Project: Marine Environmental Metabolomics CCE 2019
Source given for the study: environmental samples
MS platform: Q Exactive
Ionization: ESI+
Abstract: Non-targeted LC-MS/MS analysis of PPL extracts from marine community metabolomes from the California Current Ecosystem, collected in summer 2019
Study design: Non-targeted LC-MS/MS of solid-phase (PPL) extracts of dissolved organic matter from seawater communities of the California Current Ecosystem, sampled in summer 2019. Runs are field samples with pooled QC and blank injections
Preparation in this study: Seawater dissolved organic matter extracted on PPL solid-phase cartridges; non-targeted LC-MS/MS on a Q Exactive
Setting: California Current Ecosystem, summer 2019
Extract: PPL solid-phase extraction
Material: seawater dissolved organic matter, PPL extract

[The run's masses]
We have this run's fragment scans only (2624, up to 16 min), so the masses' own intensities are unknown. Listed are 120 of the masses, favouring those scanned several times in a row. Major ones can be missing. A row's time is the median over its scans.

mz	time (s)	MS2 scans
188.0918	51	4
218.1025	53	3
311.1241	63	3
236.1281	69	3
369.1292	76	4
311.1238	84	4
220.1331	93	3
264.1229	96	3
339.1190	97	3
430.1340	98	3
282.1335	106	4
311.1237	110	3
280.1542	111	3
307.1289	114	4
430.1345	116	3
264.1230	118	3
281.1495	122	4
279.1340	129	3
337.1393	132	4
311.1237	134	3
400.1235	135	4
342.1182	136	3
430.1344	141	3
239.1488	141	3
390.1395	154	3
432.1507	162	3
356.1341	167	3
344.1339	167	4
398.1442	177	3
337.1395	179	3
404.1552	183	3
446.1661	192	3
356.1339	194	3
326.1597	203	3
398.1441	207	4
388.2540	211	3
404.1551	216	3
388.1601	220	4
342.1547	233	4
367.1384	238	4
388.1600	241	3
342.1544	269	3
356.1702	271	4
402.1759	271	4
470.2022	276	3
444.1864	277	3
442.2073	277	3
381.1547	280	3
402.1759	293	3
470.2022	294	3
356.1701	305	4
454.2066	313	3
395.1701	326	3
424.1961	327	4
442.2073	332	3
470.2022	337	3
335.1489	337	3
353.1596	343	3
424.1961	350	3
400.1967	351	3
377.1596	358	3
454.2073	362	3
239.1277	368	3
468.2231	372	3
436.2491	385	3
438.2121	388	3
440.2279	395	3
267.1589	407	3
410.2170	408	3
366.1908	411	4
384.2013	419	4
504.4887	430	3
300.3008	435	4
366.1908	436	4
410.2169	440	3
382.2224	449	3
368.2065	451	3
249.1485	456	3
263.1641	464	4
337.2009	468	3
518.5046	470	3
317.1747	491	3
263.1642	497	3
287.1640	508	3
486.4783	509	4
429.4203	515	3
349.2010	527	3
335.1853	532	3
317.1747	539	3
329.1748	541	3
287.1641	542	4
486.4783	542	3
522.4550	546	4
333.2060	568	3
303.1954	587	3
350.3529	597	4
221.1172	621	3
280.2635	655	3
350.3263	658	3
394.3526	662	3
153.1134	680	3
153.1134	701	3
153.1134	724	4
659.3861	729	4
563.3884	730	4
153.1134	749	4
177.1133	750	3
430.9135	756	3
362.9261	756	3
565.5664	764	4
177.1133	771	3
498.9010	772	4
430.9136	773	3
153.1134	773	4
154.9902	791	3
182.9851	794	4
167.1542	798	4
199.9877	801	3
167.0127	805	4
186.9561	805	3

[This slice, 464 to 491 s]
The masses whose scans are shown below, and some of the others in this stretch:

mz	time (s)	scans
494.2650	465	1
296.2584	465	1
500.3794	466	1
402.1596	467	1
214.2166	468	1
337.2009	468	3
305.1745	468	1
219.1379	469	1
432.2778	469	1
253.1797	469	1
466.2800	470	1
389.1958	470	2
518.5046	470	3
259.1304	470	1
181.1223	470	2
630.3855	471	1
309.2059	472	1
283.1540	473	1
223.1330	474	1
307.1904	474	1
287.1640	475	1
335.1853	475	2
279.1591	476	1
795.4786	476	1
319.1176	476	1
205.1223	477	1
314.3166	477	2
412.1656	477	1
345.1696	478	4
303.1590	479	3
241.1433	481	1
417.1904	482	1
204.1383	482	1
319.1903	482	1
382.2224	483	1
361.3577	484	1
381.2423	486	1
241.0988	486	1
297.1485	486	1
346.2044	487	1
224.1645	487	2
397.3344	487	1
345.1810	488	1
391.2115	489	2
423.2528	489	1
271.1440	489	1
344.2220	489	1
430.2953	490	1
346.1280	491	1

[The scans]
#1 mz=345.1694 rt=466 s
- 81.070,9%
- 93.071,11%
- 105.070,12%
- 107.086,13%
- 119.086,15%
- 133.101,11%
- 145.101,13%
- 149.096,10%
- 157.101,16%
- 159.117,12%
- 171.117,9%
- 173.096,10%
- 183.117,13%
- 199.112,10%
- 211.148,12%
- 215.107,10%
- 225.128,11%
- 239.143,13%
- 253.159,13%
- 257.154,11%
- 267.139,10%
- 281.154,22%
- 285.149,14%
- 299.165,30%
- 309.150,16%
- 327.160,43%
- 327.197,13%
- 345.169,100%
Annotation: Composition C20H25O5+; not identified further.
Assigned peaks:
345.169: C20H25O5+ precursor
327.160: C20H23O4+
309.150: C20H21O3+
299.165: C19H23O3+
285.149: C18H21O3+
281.154: C19H21O2+
267.139: C18H19O2+
257.154: C17H21O2+
253.159: C18H21O+
225.128: C16H17O+
215.107: C14H15O2+
211.148: C16H19+
199.112: C14H15O+
183.117: C14H15+
173.096: C12H13O+
171.117: C13H15+
159.117: C12H15+
157.101: C12H13+
149.096: C10H13O+
119.086: C9H11+
107.086: C8H11+
105.070: C8H9+
93.071: C7H9+
81.070: C6H9+

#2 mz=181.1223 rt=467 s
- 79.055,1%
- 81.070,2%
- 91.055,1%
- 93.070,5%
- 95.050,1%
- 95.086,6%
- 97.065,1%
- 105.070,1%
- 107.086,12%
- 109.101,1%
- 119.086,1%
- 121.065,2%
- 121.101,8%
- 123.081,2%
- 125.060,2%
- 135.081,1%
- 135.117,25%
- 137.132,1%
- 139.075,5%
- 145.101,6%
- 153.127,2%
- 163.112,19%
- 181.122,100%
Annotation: Level 2: Dihydroactinidiolide | C11H16O2 | [M+H]+ | CC1(C)CCCC2(C)OC(=O)C=C12 Regioisomers cannot be ruled out by MS2.
Assigned peaks:
181.122: C11H17O2+ precursor
163.112: C11H15O+
153.127: C10H17O+
139.075: C8H11O2+
137.132: C10H17+
135.117: C10H15+
125.060: C7H9O2+
123.081: C8H11O+
121.065: C8H9O+
119.086: C9H11+
109.101: C8H13+
107.086: C8H11+
105.070: C8H9+
97.065: C6H9O+
95.086: C7H11+
93.070: C7H9+
91.055: C7H7+
81.070: C6H9+
79.055: C6H7+

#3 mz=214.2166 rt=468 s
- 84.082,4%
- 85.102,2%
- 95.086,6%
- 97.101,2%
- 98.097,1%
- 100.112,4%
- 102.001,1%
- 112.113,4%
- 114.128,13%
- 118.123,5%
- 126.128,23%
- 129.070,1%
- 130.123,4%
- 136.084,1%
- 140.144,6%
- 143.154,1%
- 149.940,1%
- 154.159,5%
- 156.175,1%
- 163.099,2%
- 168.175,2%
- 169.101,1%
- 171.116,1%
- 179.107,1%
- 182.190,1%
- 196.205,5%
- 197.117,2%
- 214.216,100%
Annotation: C13H28NO+; most likely C13H27NO as [M+H]+. No structure assigned.
Assigned peaks:
214.216: C13H28NO+ precursor
182.190: C12H24N+
168.175: C11H22N+
156.175: C10H22N+
154.159: C10H20N+
140.144: C9H18N+
130.123: C7H16NO+
126.128: C8H16N+
118.123: C6H16NO+
114.128: C7H16N+
112.113: C7H14N+
100.112: C6H14N+
98.097: C6H12N+
97.101: C7H13+
95.086: C7H11+
85.102: C6H13+
84.082: C5H10N+

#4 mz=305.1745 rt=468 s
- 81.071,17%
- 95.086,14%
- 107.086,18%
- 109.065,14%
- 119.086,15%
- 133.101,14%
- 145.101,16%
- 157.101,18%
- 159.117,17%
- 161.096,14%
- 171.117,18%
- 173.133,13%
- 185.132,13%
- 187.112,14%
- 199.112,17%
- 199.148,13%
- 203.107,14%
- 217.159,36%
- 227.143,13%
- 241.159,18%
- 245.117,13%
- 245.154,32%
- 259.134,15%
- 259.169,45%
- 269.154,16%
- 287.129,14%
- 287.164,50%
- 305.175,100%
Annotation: Composition C18H25O4+; not identified further.
Assigned peaks:
305.175: C18H25O4+ precursor
287.164: C18H23O3+
269.154: C18H21O2+
259.169: C17H23O2+
259.134: C16H19O3+
245.154: C16H21O2+
241.159: C17H21O+
227.143: C16H19O+
217.159: C15H21O+
203.107: C13H15O2+
199.148: C15H19+
199.112: C14H15O+
187.112: C13H15O+
185.132: C14H17+
173.133: C13H17+
171.117: C13H15+
161.096: C11H13O+
159.117: C12H15+
157.101: C12H13+
119.086: C9H11+
109.065: C7H9O+
107.086: C8H11+
95.086: C7H11+
81.071: C6H9+

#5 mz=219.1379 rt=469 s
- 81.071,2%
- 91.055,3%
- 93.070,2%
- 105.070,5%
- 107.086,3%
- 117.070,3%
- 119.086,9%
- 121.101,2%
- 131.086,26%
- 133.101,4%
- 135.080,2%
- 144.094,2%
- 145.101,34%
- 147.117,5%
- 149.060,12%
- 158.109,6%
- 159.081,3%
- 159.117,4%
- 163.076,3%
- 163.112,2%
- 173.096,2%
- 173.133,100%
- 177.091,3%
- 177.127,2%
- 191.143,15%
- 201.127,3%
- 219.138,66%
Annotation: Composition C14H19O2+; not identified further.
Assigned peaks:
219.138: C14H19O2+ precursor
191.143: C13H19O+
173.133: C13H17+
159.117: C12H15+
149.060: C9H9O2+
147.117: C11H15+
131.086: C10H11+
119.086: C9H11+
105.070: C8H9+

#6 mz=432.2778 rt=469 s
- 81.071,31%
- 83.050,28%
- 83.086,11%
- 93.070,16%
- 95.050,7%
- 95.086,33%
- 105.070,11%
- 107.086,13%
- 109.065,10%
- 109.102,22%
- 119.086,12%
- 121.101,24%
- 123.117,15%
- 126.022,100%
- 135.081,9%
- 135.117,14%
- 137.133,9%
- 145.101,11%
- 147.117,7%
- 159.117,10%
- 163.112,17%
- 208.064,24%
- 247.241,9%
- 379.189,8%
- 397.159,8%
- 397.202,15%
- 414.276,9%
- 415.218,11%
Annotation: C22H42NO5S+; most likely C22H41NO5S as [M+H]+. No structure assigned.
Assigned peaks:
208.064: C7H14NO4S+
163.112: C11H15O+
159.117: C12H15+
147.117: C11H15+
137.133: C10H17+
135.117: C10H15+
135.081: C9H11O+
126.022: C2H8NO3S+
123.117: C9H15+
119.086: C9H11+
109.102: C8H13+
109.065: C7H9O+
107.086: C8H11+
105.070: C8H9+
95.086: C7H11+
95.050: C6H7O+
93.070: C7H9+
83.086: C6H11+
83.050: C5H7O+
81.071: C6H9+

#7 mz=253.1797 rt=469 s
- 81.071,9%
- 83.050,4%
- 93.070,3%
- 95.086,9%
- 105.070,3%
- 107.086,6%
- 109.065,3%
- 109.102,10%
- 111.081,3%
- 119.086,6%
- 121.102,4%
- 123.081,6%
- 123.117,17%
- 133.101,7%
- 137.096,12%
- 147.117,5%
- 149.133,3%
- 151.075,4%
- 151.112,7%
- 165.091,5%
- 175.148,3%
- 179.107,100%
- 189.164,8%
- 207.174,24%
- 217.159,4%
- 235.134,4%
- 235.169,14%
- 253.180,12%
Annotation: C15H25O3+; most likely C15H24O3 as [M+H]+. No structure assigned.
Assigned peaks:
253.180: C15H25O3+ precursor
235.169: C15H23O2+
207.174: C14H23O+
189.164: C14H21+
179.107: C11H15O2+
165.091: C10H13O2+
151.112: C10H15O+
151.075: C9H11O2+
147.117: C11H15+
137.096: C9H13O+
123.117: C9H15+
123.081: C8H11O+
119.086: C9H11+
109.102: C8H13+
107.086: C8H11+
95.086: C7H11+
81.071: C6H9+

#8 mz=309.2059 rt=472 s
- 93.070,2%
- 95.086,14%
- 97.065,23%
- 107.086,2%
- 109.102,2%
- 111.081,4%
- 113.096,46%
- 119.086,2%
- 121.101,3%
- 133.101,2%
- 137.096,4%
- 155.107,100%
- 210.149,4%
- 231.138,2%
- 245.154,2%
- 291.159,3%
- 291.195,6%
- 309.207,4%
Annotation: Composition C18H29O4+; not identified further.
Assigned peaks:
309.207: C18H29O4+ precursor
155.107: C9H15O2+
113.096: C7H13O+
111.081: C7H11O+
97.065: C6H9O+
95.086: C7H11+

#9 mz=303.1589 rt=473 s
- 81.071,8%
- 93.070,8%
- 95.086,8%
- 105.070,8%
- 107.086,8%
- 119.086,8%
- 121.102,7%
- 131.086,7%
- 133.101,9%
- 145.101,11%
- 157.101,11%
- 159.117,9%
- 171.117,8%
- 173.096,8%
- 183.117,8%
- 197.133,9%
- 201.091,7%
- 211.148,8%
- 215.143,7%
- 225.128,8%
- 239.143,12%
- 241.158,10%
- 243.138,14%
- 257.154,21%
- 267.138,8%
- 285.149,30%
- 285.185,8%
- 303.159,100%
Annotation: Composition C18H23O4+; not identified further.
Assigned peaks:
303.159: C18H23O4+ precursor
285.149: C18H21O3+
267.138: C18H19O2+
257.154: C17H21O2+
243.138: C16H19O2+
225.128: C16H17O+
215.143: C15H19O+
211.148: C16H19+
201.091: C13H13O2+
197.133: C15H17+
183.117: C14H15+
173.096: C12H13O+
171.117: C13H15+
159.117: C12H15+
157.101: C12H13+
131.086: C10H11+
119.086: C9H11+
107.086: C8H11+
105.070: C8H9+
95.086: C7H11+
93.070: C7H9+
81.071: C6H9+

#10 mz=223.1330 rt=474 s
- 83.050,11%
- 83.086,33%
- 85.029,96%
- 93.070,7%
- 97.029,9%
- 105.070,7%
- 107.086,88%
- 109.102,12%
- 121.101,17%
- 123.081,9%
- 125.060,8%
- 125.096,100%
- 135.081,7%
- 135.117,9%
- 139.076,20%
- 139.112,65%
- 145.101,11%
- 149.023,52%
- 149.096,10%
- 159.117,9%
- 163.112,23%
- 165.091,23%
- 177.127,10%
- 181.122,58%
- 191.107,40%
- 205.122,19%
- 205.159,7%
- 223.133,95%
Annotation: Composition C13H19O3+; not identified further.
Assigned peaks:
223.133: C13H19O3+ precursor
205.122: C13H17O2+
191.107: C12H15O2+
181.122: C11H17O2+
177.127: C12H17O+
165.091: C10H13O2+
163.112: C11H15O+
159.117: C12H15+
149.096: C10H13O+
139.112: C9H15O+
139.076: C8H11O2+
135.117: C10H15+
135.081: C9H11O+
125.096: C8H13O+
125.060: C7H9O2+
123.081: C8H11O+
109.102: C8H13+
107.086: C8H11+
105.070: C8H9+
97.029: C5H5O2+
93.070: C7H9+
85.029: C4H5O2+
83.086: C6H11+
83.050: C5H7O+

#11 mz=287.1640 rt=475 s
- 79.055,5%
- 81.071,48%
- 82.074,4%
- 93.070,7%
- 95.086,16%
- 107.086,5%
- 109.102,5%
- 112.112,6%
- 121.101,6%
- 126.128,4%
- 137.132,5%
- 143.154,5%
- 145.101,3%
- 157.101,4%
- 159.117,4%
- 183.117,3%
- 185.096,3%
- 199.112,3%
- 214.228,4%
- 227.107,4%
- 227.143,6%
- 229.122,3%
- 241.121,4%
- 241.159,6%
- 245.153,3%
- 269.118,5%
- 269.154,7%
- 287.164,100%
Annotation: Composition C18H23O3+; not identified further.
Assigned peaks:
287.164: C18H23O3+ precursor
269.154: C18H21O2+
241.159: C17H21O+
227.143: C16H19O+
227.107: C15H15O2+
199.112: C14H15O+
185.096: C13H13O+
183.117: C14H15+
159.117: C12H15+
157.101: C12H13+
137.132: C10H17+
109.102: C8H13+
107.086: C8H11+
95.086: C7H11+
93.070: C7H9+
81.071: C6H9+
79.055: C6H7+

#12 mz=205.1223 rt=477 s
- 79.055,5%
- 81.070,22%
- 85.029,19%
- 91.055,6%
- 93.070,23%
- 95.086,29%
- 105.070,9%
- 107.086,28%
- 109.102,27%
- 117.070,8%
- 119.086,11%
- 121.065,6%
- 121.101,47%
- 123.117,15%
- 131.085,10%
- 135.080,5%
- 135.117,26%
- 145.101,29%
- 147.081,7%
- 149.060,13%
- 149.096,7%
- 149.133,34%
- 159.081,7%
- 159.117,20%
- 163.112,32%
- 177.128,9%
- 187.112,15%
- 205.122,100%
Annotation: Composition C13H17O2+; not identified further.
Assigned peaks:
205.122: C13H17O2+ precursor
187.112: C13H15O+
177.128: C12H17O+
163.112: C11H15O+
159.117: C12H15+
159.081: C11H11O+
149.133: C11H17+
149.096: C10H13O+
149.060: C9H9O2+
147.081: C10H11O+
135.117: C10H15+
135.080: C9H11O+
131.085: C10H11+
123.117: C9H15+
121.065: C8H9O+
119.086: C9H11+
117.070: C9H9+
109.102: C8H13+
107.086: C8H11+
105.070: C8H9+
95.086: C7H11+
93.070: C7H9+
91.055: C7H7+
85.029: C4H5O2+
81.070: C6H9+
79.055: C6H7+

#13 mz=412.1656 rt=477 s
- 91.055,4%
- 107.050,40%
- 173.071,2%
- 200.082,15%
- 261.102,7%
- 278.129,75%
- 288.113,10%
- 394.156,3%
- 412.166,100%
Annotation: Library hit: Coelenteramide; C25H21N3O3; [M+H]+; OC(Cc1ccc(O)cc1)=Nc1ncc(-c2ccc(O)cc2)nc1Cc1ccccc1. Regioisomers cannot be ruled out by MS2.
Assigned peaks:
412.166: C25H22N3O3+ precursor
394.156: C25H20N3O2+
278.129: C17H16N3O+
261.102: C17H13N2O+ (piece *c1ncc(-c2ccc(O)cc2)nc1Cc1ccccc1)
200.082: C11H10N3O+
107.050: C7H7O+ hydroxybenzyl
91.055: C7H7+ benzyl/tropylium

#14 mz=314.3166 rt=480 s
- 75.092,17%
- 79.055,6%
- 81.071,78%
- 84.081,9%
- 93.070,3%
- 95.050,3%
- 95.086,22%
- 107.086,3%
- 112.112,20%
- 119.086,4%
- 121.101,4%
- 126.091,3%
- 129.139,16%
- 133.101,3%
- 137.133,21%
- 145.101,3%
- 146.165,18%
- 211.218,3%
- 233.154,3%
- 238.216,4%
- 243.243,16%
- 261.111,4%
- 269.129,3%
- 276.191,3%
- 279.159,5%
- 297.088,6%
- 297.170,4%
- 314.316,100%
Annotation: C18H40N3O+; most likely C18H39N3O as [M+H]+. No structure assigned.
Assigned peaks:
314.316: C18H40N3O+ precursor
243.243: C14H31N2O+
146.165: C7H20N3+
137.133: C10H17+
129.139: C7H17N2+
119.086: C9H11+
112.112: C7H14N+
95.086: C7H11+
84.081: C5H10N+
81.071: C6H9+
79.055: C6H7+
75.092: C3H11N2+

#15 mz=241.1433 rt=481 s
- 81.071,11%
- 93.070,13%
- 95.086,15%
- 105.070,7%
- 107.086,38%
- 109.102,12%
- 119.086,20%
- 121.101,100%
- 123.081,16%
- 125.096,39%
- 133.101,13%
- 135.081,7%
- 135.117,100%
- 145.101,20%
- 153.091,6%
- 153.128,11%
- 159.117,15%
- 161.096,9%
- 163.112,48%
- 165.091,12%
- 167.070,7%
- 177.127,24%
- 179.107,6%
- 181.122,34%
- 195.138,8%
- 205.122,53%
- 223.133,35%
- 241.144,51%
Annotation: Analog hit: 12-hydroxyjasmonic acid | O=C(O)CC1CCC(=O)C1CC=CCCO | [M+H]+ | delta +14.0157 | +CH2. Formula C13H20O4, [M+H]+. The formula is firmer than the structure.
Assigned peaks:
241.144: C13H21O4+ precursor
205.122: C13H17O2+
181.122: C11H17O2+
179.107: C11H15O2+
177.127: C12H17O+
167.070: C9H11O3+
165.091: C10H13O2+
163.112: C11H15O+
161.096: C11H13O+
159.117: C12H15+
135.117: C10H15+
135.081: C9H11O+
123.081: C8H11O+
119.086: C9H11+
107.086: C8H11+
105.070: C8H9+
95.086: C7H11+
93.070: C7H9+
81.071: C6H9+

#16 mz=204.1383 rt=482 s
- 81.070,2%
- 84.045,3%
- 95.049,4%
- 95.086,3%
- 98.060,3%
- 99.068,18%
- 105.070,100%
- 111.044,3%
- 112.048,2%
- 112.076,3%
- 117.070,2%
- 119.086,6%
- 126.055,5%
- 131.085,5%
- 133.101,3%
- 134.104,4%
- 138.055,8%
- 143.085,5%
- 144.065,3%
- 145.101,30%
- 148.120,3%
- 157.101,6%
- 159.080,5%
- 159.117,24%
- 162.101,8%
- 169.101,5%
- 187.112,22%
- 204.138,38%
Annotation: Composition C13H18NO+; not identified further.
Assigned peaks:
204.138: C13H18NO+ precursor
187.112: C13H15O+
169.101: C13H13+
159.117: C12H15+
159.080: C11H11O+
157.101: C12H13+
131.085: C10H11+
119.086: C9H11+
105.070: C8H9+

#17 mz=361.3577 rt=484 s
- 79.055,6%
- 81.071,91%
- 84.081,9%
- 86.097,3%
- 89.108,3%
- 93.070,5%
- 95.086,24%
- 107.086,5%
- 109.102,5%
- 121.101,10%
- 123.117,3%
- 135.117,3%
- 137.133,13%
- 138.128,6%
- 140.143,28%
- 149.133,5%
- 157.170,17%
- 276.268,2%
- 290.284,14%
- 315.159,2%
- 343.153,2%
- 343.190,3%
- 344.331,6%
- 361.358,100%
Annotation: Composition C24H45N2+; not identified further.
Assigned peaks:
361.358: C24H45N2+ precursor
344.331: C24H42N+
290.284: C20H36N+
157.170: C9H21N2+
149.133: C11H17+
140.143: C9H18N+
138.128: C9H16N+
137.133: C10H17+
109.102: C8H13+
107.086: C8H11+
95.086: C7H11+
93.070: C7H9+
84.081: C5H10N+
81.071: C6H9+
79.055: C6H7+

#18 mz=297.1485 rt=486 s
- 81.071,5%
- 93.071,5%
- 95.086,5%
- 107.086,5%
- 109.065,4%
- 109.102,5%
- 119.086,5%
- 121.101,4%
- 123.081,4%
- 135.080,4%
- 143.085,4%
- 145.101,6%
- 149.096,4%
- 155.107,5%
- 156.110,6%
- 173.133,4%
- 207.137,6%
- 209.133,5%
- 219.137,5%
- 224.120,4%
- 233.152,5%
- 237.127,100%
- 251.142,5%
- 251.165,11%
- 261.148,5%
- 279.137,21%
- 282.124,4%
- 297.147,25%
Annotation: Composition C19H21O3+; not identified further.
Assigned peaks:
297.147: C19H21O3+ precursor
237.127: C17H17O+
209.133: C16H17+
155.107: C9H15O2+
149.096: C10H13O+
123.081: C8H11O+
119.086: C9H11+
109.102: C8H13+
107.086: C8H11+
95.086: C7H11+
93.071: C7H9+
81.071: C6H9+

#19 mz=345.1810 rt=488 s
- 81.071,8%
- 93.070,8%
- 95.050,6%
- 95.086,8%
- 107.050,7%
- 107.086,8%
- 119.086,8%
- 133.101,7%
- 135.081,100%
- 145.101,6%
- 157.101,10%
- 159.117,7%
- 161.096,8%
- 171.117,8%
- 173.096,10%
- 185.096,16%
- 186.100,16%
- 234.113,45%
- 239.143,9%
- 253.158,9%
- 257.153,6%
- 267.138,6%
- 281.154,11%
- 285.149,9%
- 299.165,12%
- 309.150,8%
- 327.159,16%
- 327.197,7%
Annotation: Composition C19H25N2O4+; not identified further.
Assigned peaks:
285.149: C18H21O3+
267.138: C18H19O2+
234.113: C13H16NO3+
185.096: C13H13O+
173.096: C12H13O+
171.117: C13H15+
161.096: C11H13O+
159.117: C12H15+
157.101: C12H13+
135.081: C9H11O+
119.086: C9H11+
107.086: C8H11+
107.050: C7H7O+
95.086: C7H11+
95.050: C6H7O+
93.070: C7H9+
81.071: C6H9+

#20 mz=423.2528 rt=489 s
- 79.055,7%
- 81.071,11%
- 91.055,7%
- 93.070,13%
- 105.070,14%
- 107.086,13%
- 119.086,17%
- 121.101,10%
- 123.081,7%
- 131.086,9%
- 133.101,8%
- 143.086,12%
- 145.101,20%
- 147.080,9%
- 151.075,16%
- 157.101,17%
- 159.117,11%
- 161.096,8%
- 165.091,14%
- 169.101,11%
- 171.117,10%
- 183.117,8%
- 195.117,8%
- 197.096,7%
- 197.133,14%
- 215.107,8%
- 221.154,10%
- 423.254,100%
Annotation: Composition C27H35O4+; not identified further.
Assigned peaks:
423.254: C27H35O4+ precursor
221.154: C14H21O2+
215.107: C14H15O2+
197.133: C15H17+
197.096: C14H13O+
195.117: C15H15+
183.117: C14H15+
171.117: C13H15+
169.101: C13H13+
165.091: C10H13O2+
161.096: C11H13O+
159.117: C12H15+
157.101: C12H13+
151.075: C9H11O2+
147.080: C10H11O+
143.086: C11H11+
131.086: C10H11+
123.081: C8H11O+
119.086: C9H11+
107.086: C8H11+
105.070: C8H9+
93.070: C7H9+
91.055: C7H7+
81.071: C6H9+
79.055: C6H7+

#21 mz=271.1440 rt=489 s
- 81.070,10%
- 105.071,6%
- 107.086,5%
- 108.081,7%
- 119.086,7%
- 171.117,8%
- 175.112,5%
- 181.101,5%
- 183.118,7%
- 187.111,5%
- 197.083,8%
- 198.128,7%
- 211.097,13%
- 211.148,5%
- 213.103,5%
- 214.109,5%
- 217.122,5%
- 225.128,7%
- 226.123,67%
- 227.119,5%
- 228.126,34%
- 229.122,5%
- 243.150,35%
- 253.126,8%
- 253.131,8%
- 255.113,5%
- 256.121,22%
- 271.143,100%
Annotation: C16H19N2O2+; most likely C16H18N2O2 as [M+H]+. No structure assigned.
Assigned peaks:
271.143: C16H19N2O2+ precursor
256.121: C15H16N2O2+•
243.150: C15H19N2O+
228.126: C14H16N2O+•
227.119: C14H15N2O+
226.123: C15H16NO+
217.122: C14H17O2+
213.103: C13H13N2O+
198.128: C14H16N+
187.111: C13H15O+
183.118: C14H15+
181.101: C14H13+
175.112: C12H15O+
171.117: C13H15+
119.086: C9H11+
108.081: C7H10N+
107.086: C8H11+
105.071: C8H9+
81.070: C6H9+

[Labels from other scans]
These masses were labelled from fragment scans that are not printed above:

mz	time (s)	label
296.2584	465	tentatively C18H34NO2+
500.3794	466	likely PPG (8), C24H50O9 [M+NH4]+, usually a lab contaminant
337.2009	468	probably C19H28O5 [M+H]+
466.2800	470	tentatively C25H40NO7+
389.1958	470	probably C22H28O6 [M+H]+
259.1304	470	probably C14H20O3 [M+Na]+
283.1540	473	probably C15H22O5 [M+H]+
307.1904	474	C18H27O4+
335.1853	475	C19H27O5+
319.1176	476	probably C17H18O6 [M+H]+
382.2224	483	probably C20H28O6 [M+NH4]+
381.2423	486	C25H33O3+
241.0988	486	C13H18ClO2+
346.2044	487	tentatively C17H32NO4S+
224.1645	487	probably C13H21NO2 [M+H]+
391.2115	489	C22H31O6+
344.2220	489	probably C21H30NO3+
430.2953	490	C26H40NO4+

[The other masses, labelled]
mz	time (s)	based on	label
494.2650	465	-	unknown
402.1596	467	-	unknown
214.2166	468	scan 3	probably C13H27NO [M+H]+
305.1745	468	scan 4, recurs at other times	C18H25O4+ (perhaps background, or a peak's tail)
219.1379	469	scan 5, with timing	probably [M+H-H2O]+ of the molecule that gives 259.1304 (C14H20O3)
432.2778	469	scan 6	probably C22H41NO5S [M+H]+
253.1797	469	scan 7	probably C15H24O3 [M+H]+
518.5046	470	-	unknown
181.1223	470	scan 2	putatively Dihydroactinidiolide, C11H16O2 [M+H]+
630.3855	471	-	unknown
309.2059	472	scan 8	C18H29O4+
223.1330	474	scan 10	C13H19O3+
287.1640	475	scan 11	C18H23O3+
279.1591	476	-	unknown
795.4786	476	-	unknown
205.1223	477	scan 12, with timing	probably [M+H-2H2O]+ of the molecule that gives 241.1433 (C13H20O4)
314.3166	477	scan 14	probably C18H39N3O [M+H]+
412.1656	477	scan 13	putatively Coelenteramide, C25H21N3O3 [M+H]+
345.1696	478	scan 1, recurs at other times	C20H25O5+ (perhaps background, or a peak's tail)
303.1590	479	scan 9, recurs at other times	C18H23O4+ (perhaps background, or a peak's tail)
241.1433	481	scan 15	probably C13H20O4 [M+H]+
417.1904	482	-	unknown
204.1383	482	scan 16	C13H18NO+
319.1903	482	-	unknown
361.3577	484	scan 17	C24H45N2+
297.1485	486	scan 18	C19H21O3+
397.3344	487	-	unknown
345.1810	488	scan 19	C19H25N2O4+
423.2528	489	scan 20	C27H35O4+
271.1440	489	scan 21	probably C16H18N2O2 [M+H]+
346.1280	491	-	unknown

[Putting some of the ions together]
- At 470 s, 2 masses probably come from one molecule, C14H20O3: 259.1304 [M+Na]+ and 219.1379 [M+H-H2O]+.
- At 481 s, 2 masses probably come from one molecule, C13H20O4: 241.1433 [M+H]+ and 205.1223 [M+H-2H2O]+.